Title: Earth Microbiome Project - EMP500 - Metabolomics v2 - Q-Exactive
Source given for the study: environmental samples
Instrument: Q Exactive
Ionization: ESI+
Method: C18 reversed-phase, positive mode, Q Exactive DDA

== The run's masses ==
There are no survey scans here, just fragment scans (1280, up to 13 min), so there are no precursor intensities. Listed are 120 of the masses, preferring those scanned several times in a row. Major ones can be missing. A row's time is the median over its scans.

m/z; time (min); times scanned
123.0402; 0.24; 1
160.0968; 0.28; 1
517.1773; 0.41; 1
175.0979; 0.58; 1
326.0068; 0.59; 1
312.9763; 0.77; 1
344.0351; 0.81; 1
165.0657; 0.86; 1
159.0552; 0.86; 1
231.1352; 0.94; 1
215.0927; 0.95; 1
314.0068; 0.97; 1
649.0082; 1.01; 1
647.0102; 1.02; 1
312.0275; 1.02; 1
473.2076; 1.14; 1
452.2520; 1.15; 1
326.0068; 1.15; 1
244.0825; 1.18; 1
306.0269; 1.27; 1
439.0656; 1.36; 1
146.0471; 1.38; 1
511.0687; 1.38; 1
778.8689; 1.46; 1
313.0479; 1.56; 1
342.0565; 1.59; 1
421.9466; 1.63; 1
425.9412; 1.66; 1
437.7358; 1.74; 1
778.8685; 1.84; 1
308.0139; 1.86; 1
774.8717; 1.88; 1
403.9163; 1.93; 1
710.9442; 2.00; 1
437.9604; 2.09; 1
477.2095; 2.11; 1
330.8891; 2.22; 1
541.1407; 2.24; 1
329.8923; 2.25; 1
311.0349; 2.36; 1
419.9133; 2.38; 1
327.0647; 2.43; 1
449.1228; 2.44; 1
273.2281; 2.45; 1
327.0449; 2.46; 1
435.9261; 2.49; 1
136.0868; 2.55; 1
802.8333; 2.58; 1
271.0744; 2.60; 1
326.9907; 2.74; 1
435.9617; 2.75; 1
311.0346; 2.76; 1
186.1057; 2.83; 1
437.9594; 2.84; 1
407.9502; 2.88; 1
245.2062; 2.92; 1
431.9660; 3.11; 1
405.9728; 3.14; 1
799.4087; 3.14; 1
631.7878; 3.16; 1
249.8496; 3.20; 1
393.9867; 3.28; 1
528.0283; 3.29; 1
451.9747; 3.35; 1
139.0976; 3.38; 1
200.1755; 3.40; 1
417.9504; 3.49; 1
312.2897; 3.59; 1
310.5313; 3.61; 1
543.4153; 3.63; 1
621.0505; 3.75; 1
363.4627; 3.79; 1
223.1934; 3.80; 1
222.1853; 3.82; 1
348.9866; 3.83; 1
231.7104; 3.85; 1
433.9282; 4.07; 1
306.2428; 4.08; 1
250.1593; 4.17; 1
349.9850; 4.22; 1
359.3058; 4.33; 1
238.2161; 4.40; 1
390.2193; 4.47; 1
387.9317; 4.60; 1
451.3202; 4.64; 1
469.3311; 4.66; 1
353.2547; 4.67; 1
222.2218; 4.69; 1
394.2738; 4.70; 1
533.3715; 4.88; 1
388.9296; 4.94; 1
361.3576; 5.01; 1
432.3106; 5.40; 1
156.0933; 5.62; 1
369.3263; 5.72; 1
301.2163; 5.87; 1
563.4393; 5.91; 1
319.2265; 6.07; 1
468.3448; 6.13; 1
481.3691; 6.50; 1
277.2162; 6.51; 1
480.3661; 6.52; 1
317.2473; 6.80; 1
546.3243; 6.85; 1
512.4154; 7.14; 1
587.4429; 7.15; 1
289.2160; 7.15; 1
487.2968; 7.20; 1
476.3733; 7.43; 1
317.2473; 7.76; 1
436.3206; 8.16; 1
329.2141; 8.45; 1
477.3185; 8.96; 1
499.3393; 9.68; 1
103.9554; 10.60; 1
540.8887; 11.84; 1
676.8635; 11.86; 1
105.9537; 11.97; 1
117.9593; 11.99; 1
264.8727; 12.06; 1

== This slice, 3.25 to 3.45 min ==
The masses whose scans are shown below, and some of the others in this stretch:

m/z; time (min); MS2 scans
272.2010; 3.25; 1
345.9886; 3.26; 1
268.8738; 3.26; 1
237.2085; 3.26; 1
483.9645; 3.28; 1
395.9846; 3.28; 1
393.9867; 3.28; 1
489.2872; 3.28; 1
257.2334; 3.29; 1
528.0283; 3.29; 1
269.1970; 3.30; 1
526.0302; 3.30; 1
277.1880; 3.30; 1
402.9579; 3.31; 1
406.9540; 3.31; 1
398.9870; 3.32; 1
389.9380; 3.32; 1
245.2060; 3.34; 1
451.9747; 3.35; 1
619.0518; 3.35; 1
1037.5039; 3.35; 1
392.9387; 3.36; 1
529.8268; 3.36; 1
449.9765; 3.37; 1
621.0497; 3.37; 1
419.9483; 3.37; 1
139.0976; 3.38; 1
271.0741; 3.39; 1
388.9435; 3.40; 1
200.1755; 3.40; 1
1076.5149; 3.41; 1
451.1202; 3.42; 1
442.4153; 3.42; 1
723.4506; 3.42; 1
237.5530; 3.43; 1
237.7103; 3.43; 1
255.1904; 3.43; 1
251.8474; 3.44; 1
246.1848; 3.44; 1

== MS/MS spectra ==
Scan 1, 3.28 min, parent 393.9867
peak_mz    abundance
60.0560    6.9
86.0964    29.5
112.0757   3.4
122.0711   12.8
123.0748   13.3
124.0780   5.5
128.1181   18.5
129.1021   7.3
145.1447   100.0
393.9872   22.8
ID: Ion C11H18Br2N5O+, likely [M+H]+ of C11H17Br2N5O; structure open. (p = 0.95). Likely class: Carboxylic acids and derivatives.
Ranked candidates for C11H17Br2N5O [M+H]+: N=C(N)NCCCCCNC(=O)c1cc(Br)c(Br)[nH]1 (in silico) (0.17); not listed (0.83)
Peak assignments: 86.0964 C5H12N+; 122.0711 C6H8N3+; 128.1181 C6H14N3+; 129.1021 C6H13N2O+; 145.1447 C6H17N4+; 393.9872 C11H18Br2N5O+ (precursor)

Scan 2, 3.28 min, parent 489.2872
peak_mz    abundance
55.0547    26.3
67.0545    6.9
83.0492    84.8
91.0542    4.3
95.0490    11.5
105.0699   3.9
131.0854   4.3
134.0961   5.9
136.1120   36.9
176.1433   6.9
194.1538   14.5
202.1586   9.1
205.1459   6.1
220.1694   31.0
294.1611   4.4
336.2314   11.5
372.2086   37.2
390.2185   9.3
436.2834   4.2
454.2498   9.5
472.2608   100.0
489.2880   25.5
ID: Losses from the precursor: NH3 to 472.2608. Low-mass fragments fit 136.1120 C9H14N+, 134.0961 C9H12N+, 95.0490 C6H7O+, 83.0492 C5H7O+, 67.0545 C5H7+, 55.0547 C4H7+. Candidate ion formulas, none certain: C28H42ClN2O3+ 0.14; C29H37N4O3+ 0.14. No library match.

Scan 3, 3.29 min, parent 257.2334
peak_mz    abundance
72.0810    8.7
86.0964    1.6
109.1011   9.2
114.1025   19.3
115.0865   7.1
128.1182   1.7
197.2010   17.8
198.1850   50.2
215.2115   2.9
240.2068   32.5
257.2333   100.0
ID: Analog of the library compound (CCCCC(=O)NCCCCN=C(N)N); mass difference +42.0470, +C3H6. 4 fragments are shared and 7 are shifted. Likely C13H28N4O, observed as [M+H]+.
Peak assignments: 72.0810 C4H10N+; 114.1025 C5H12N3+; 115.0865 C5H11N2O+; 197.2010 C12H25N2+ (loss of CH4N2O); 198.1850 C12H24NO+ (loss of CH5N3); 215.2115 C12H27N2O+ (loss of CH2N2); 240.2068 C13H26N3O+ (loss of NH3); 257.2333 C13H29N4O+ (precursor)

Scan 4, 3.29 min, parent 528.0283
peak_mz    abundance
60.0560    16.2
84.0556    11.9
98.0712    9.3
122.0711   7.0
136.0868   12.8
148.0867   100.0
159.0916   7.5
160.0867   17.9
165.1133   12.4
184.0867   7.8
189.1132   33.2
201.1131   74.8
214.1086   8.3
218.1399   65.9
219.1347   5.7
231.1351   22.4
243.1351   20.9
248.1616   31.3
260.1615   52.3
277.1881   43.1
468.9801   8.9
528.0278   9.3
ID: Low-mass fragments fit 165.1133 C8H13N4+, 160.0867 C9H10N3+, 159.0916 C10H11N2+, 148.0867 C8H10N3+, 136.0868 C7H10N3+, 122.0711 C6H8N3+, 98.0712 C4H8N3+, 84.0556 C3H6N3+. No confident formula. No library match.

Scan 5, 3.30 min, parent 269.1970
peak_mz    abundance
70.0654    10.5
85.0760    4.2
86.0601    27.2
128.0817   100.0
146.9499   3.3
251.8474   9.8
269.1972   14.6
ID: Best ion formula, uncertain: C13H25N4O2+. (p = 0.56).
Peak assignments: 70.0654 C4H8N+; 85.0760 C4H9N2+; 86.0601 C4H8NO+; 128.0817 C5H10N3O+; 269.1972 C13H25N4O2+ (precursor)

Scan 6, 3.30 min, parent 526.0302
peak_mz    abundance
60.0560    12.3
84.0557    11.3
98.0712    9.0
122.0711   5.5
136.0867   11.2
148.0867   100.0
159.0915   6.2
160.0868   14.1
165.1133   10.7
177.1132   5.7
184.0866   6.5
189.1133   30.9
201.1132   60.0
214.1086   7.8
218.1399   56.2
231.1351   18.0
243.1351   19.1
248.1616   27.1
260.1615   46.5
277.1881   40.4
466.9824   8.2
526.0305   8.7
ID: Low-mass fragments fit 165.1133 C8H13N4+, 160.0868 C9H10N3+, 159.0915 C10H11N2+, 148.0867 C8H10N3+, 136.0867 C7H10N3+, 122.0711 C6H8N3+, 98.0712 C4H8N3+, 84.0557 C3H6N3+. No confident formula. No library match.

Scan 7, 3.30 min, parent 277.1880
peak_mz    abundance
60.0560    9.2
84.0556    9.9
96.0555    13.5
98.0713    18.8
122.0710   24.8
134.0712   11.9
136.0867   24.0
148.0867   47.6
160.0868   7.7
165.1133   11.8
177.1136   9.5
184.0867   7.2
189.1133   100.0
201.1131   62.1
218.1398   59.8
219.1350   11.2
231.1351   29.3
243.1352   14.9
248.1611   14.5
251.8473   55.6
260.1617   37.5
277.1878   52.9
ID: Ion C12H21N8+, likely [M+H]+ of C12H20N8; structure open. (p = 0.96).
Peak assignments: 84.0556 C3H6N3+; 96.0555 C4H6N3+; 98.0713 C4H8N3+; 122.0710 C6H8N3+; 134.0712 C7H8N3+; 136.0867 C7H10N3+; 148.0867 C8H10N3+; 160.0868 C9H10N3+; 165.1133 C8H13N4+; 189.1133 C10H13N4+ (loss of C2H8N4); 218.1398 C11H16N5+ (loss of CH5N3); 219.1350 C10H15N6+ (loss of C2H6N2); 231.1351 C11H15N6+ (loss of CH6N2); 248.1611 C11H18N7+ (loss of CH3N); 260.1617 C12H18N7+ (loss of NH3); 277.1878 C12H21N8+ (precursor)

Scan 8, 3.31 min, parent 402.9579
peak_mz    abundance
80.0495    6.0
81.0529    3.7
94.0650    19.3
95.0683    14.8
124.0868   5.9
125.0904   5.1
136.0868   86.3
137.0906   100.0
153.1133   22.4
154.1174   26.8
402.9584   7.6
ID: Low-mass fragments fit 153.1133 C7H13N4+, 136.0868 C7H10N3+, 124.0868 C6H10N3+, 94.0650 C6H8N+, 80.0495 C5H6N+. No confident formula. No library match.

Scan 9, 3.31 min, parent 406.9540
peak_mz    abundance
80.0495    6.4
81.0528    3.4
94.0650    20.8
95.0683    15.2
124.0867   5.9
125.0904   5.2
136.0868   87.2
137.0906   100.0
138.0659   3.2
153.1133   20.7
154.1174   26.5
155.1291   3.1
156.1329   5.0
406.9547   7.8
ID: Low-mass fragments fit 153.1133 C7H13N4+, 136.0868 C7H10N3+, 124.0867 C6H10N3+, 94.0650 C6H8N+, 80.0495 C5H6N+. No confident formula. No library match.

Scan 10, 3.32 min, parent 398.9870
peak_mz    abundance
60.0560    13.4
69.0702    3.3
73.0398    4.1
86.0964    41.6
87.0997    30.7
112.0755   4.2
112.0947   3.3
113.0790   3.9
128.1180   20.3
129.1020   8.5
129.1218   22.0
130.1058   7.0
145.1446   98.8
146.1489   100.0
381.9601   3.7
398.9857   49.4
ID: Low-mass fragments fit 145.1446 C6H17N4+, 129.1020 C6H13N2O+, 128.1180 C6H14N3+, 86.0964 C5H12N+. No confident formula. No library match.

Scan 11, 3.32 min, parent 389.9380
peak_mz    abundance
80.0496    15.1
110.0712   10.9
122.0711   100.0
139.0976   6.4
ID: Low-mass fragments fit 139.0976 C6H11N4+, 122.0711 C6H8N3+, 110.0712 C5H8N3+, 80.0496 C5H6N+. No confident formula. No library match.

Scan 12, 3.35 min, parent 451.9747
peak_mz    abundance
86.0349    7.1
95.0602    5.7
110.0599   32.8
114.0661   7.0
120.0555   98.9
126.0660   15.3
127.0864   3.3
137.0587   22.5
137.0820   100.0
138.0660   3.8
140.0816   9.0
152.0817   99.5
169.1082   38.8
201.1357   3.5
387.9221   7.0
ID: Low-mass fragments fit 169.1082 C7H13N4O+, 152.0817 C7H10N3O+, 140.0816 C6H10N3O+, 137.0820 C6H9N4+, 126.0660 C5H8N3O+, 120.0555 C6H6N3+, 114.0661 C4H8N3O+, 110.0599 C6H8NO+, 95.0602 C5H7N2+. No confident formula. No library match.

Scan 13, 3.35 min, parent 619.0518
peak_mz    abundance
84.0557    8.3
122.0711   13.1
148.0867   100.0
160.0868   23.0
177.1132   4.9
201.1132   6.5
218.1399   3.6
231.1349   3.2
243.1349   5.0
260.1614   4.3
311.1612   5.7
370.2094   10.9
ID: Ion C22H25Br2N10O2+, likely [M+H]+ of C22H24Br2N10O2; structure open. (p = 0.98).
Ranked candidates for C22H24Br2N10O2 [M+H]+: Sceptrin, N=c1[nH]cc(C2C(CNC(=O)c3cc(Br)c[nH]3)C(CNC(=O)c3cc(Br)c[nH]3)C2c2c[nH]c(=N)[nH]2)[nH]1 (0.39); Ageliferin, Nc1nc(C2c3[nH]c(N)nc3CC(CNC(=O)c3cc(Br)c[nH]3)C2CNC(=O)c2cc(Br)c[nH]2)c[nH]1 (0.28); Nc1ncc(C(CCNC(=O)c2cc(Br)c[nH]2)c2[nH]c(N)nc2C=CCNC(=O)c2cc(Br)c[nH]2)[nH]1 (0.09); not listed (0.24)
Peak assignments: 84.0557 C3H6N3+; 122.0711 C6H8N3+; 148.0867 C8H10N3+; 160.0868 C9H10N3+; 201.1132 C11H13N4+; 243.1349 C12H15N6+; 260.1614 C12H18N7+; 311.1612 C16H19N6O+

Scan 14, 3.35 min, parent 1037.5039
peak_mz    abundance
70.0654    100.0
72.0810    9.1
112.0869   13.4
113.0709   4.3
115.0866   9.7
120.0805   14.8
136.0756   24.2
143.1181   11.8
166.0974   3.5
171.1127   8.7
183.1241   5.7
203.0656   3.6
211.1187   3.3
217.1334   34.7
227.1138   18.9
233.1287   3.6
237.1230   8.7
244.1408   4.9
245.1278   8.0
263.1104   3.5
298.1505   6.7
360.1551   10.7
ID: Best ion formula, uncertain: C48H69N12O14+. (p = 0.71).
Peak assignments: 70.0654 C4H8N+; 72.0810 C4H10N+; 112.0869 C5H10N3+; 113.0709 C5H9N2O+; 115.0866 C5H11N2O+; 120.0805 C8H10N+; 136.0756 C8H10NO+; 143.1181 C7H15N2O+; 171.1127 C8H15N2O2+; 183.1241 C8H15N4O+; 217.1334 C13H17N2O+; 227.1138 C9H15N4O3+; 237.1230 C12H17N2O3+; 244.1408 C9H18N5O3+; 245.1278 C14H17N2O2+; 298.1505 C12H20N5O4+; 360.1551 C18H22N3O5+

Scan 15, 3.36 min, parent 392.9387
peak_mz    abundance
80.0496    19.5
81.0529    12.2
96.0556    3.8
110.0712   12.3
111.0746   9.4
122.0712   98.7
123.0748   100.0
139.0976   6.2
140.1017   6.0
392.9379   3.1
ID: Low-mass fragments fit 139.0976 C6H11N4+, 122.0712 C6H8N3+, 110.0712 C5H8N3+, 80.0496 C5H6N+. No confident formula. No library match.

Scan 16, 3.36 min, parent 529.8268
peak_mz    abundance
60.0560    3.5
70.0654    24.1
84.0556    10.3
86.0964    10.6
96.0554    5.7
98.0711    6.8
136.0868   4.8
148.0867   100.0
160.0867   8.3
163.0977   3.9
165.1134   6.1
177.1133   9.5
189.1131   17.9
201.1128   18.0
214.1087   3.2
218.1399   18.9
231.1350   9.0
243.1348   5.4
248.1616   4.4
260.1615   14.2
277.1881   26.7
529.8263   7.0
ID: Low-mass fragments fit 165.1134 C8H13N4+, 160.0867 C9H10N3+, 148.0867 C8H10N3+, 98.0711 C4H8N3+, 96.0554 C4H6N3+, 86.0964 C5H12N+, 84.0556 C3H6N3+, 70.0654 C4H8N+. No confident formula. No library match.

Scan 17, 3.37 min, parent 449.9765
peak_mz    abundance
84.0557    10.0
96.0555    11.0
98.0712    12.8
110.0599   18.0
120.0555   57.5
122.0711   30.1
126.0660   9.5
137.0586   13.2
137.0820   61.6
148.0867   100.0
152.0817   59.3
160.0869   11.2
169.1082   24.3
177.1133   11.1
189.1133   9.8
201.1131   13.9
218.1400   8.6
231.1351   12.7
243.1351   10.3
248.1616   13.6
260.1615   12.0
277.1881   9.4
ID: Low-mass fragments fit 169.1082 C7H13N4O+, 160.0869 C9H10N3+, 152.0817 C7H10N3O+, 148.0867 C8H10N3+, 137.0820 C6H9N4+, 126.0660 C5H8N3O+, 122.0711 C6H8N3+, 120.0555 C6H6N3+, 110.0599 C6H8NO+, 98.0712 C4H8N3+, 96.0555 C4H6N3+, 84.0557 C3H6N3+. No confident formula. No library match.

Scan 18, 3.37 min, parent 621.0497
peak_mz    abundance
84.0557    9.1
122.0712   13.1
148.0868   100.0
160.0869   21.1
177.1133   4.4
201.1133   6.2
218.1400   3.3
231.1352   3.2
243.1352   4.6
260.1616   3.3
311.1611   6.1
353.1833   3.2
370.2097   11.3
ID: Best ion formula, uncertain: C22H25Br2N10O2+. What was isolated is the M+2 isotope of that ion. (p = 0.59)

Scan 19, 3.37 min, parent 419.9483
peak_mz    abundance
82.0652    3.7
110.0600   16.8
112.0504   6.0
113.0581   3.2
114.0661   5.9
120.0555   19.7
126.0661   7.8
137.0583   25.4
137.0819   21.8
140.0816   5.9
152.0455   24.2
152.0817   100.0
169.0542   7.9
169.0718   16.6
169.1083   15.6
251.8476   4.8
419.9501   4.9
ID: Low-mass fragments fit 169.1083 C7H13N4O+, 169.0718 C6H9N4O2+, 152.0817 C7H10N3O+, 152.0455 C6H6N3O2+, 140.0816 C6H10N3O+, 137.0819 C6H9N4+, 126.0661 C5H8N3O+, 120.0555 C6H6N3+, 114.0661 C4H8N3O+, 112.0504 C4H6N3O+, 110.0600 C6H8NO+. No confident formula. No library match.

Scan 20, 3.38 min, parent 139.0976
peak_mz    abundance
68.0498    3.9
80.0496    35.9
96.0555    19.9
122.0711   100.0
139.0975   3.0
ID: Ion C6H11N4+, likely [M+H]+ of C6H10N4; structure open. (p = 0.85).
Peak assignments: 80.0496 C5H6N+ (loss of CH5N3); 96.0555 C4H6N3+ (loss of C2H5N); 122.0711 C6H8N3+ (loss of NH3); 139.0975 C6H11N4+ (precursor)

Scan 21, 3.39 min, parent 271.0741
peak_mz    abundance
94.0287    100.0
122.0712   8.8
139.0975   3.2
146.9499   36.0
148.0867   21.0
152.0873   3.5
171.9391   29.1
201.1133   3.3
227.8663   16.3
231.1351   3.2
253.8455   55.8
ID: Low-mass fragments fit 94.0287 C5H4NO+. No confident formula. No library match.

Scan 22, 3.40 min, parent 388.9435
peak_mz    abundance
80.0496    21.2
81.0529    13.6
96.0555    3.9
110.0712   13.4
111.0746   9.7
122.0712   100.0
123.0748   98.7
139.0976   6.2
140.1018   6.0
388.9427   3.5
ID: Best ion formula, uncertain: C11H12Br2N5O+. What was isolated is the M+1 isotope of that ion. (p = 0.53)

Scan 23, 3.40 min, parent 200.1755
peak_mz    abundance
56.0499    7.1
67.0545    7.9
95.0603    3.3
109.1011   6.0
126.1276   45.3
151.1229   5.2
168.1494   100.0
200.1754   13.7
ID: Ion C10H22N3O+, likely [M+H]+ of C10H21N3O; structure open. (p = 0.95).
Peak assignments: 56.0499 C3H6N+; 67.0545 C5H7+; 109.1011 C8H13+ (loss of C2H9N3O); 126.1276 C8H16N+ (loss of C2H6N2O); 151.1229 C9H15N2+; 168.1494 C9H18N3+ (loss of CH4O); 200.1754 C10H22N3O+ (precursor)

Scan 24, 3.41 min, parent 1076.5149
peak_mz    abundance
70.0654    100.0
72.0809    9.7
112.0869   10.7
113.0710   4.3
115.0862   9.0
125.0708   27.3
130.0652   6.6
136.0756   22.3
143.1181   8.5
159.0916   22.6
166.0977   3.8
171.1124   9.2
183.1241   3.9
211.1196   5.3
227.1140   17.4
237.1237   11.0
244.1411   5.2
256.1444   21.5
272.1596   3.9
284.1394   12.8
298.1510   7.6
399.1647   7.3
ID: Low-mass fragments fit 171.1124 C8H15N2O2+, 159.0916 C10H11N2+, 143.1181 C7H15N2O+, 136.0756 C8H10NO+, 130.0652 C9H8N+, 125.0708 C6H9N2O+, 115.0862 C5H11N2O+, 112.0869 C5H10N3+, 72.0809 C4H10N+, 70.0654 C4H8N+. No confident formula. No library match.

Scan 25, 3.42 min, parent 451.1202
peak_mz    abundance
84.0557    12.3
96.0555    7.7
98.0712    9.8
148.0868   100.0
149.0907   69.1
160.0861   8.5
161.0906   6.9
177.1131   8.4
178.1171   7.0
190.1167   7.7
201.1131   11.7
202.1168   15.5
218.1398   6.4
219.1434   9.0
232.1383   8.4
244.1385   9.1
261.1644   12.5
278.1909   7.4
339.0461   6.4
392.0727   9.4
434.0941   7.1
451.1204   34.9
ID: Low-mass fragments fit 148.0868 C8H10N3+, 98.0712 C4H8N3+, 96.0555 C4H6N3+, 84.0557 C3H6N3+. No confident formula. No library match.

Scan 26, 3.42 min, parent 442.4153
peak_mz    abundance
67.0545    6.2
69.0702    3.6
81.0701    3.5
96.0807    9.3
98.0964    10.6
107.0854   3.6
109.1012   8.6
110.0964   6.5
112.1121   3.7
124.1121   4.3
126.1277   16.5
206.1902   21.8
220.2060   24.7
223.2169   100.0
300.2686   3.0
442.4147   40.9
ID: Candidate ion formulas, none certain: C29H52N3+ 0.63. Under C29H52N3+: assigned product ions: 223.2169 C14H27N2+, 220.2060 C15H26N+, 206.1902 C14H24N+, 126.1277 C8H16N+, 124.1121 C8H14N+, 110.0964 C7H12N+, 109.1012 C8H13+, 98.0964 C6H12N+, 96.0807 C6H10N+, 67.0545 C5H7+. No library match.

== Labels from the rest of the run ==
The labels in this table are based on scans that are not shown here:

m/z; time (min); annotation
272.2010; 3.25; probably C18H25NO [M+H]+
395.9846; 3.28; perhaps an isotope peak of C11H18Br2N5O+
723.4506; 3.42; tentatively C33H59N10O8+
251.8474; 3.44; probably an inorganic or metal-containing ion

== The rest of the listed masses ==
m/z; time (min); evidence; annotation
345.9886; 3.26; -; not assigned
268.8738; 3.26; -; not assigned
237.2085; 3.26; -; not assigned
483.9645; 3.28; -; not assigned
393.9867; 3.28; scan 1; probably C11H17Br2N5O [M+H]+
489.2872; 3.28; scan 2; not assigned
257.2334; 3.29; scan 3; probably C13H28N4O [M+H]+
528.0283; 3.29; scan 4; not assigned
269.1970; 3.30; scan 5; tentatively C13H25N4O2+
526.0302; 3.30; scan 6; not assigned
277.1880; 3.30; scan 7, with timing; probably [2M+H]+ of the molecule that gives 139.0976 (C6H10N4)
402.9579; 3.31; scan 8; not assigned
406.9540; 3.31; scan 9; not assigned
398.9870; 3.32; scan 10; not assigned
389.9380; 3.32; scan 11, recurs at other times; not assigned (perhaps background, or a peak's tail)
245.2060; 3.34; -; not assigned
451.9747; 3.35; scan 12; not assigned
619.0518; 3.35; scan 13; probably C22H24Br2N10O2 [M+H]+
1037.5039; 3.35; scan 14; tentatively C48H69N12O14+
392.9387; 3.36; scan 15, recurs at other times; not assigned (perhaps background, or a peak's tail)
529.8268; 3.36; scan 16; not assigned
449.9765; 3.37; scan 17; not assigned
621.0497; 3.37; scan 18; perhaps an isotope peak of C22H25Br2N10O2+
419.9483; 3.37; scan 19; not assigned
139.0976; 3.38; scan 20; probably C6H10N4 [M+H]+
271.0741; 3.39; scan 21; not assigned
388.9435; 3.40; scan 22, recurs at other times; perhaps an isotope peak of C11H12Br2N5O+ (perhaps background, or a peak's tail)
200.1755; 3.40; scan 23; probably C10H21N3O [M+H]+
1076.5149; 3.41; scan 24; not assigned
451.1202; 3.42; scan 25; not assigned
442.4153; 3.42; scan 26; not assigned
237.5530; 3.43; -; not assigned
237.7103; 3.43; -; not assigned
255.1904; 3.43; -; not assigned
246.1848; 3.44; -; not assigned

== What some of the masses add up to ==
- At 3.38 min, 2 masses probably come from one molecule, C6H10N4: 139.0976 [M+H]+ and 277.1880 [2M+H]+.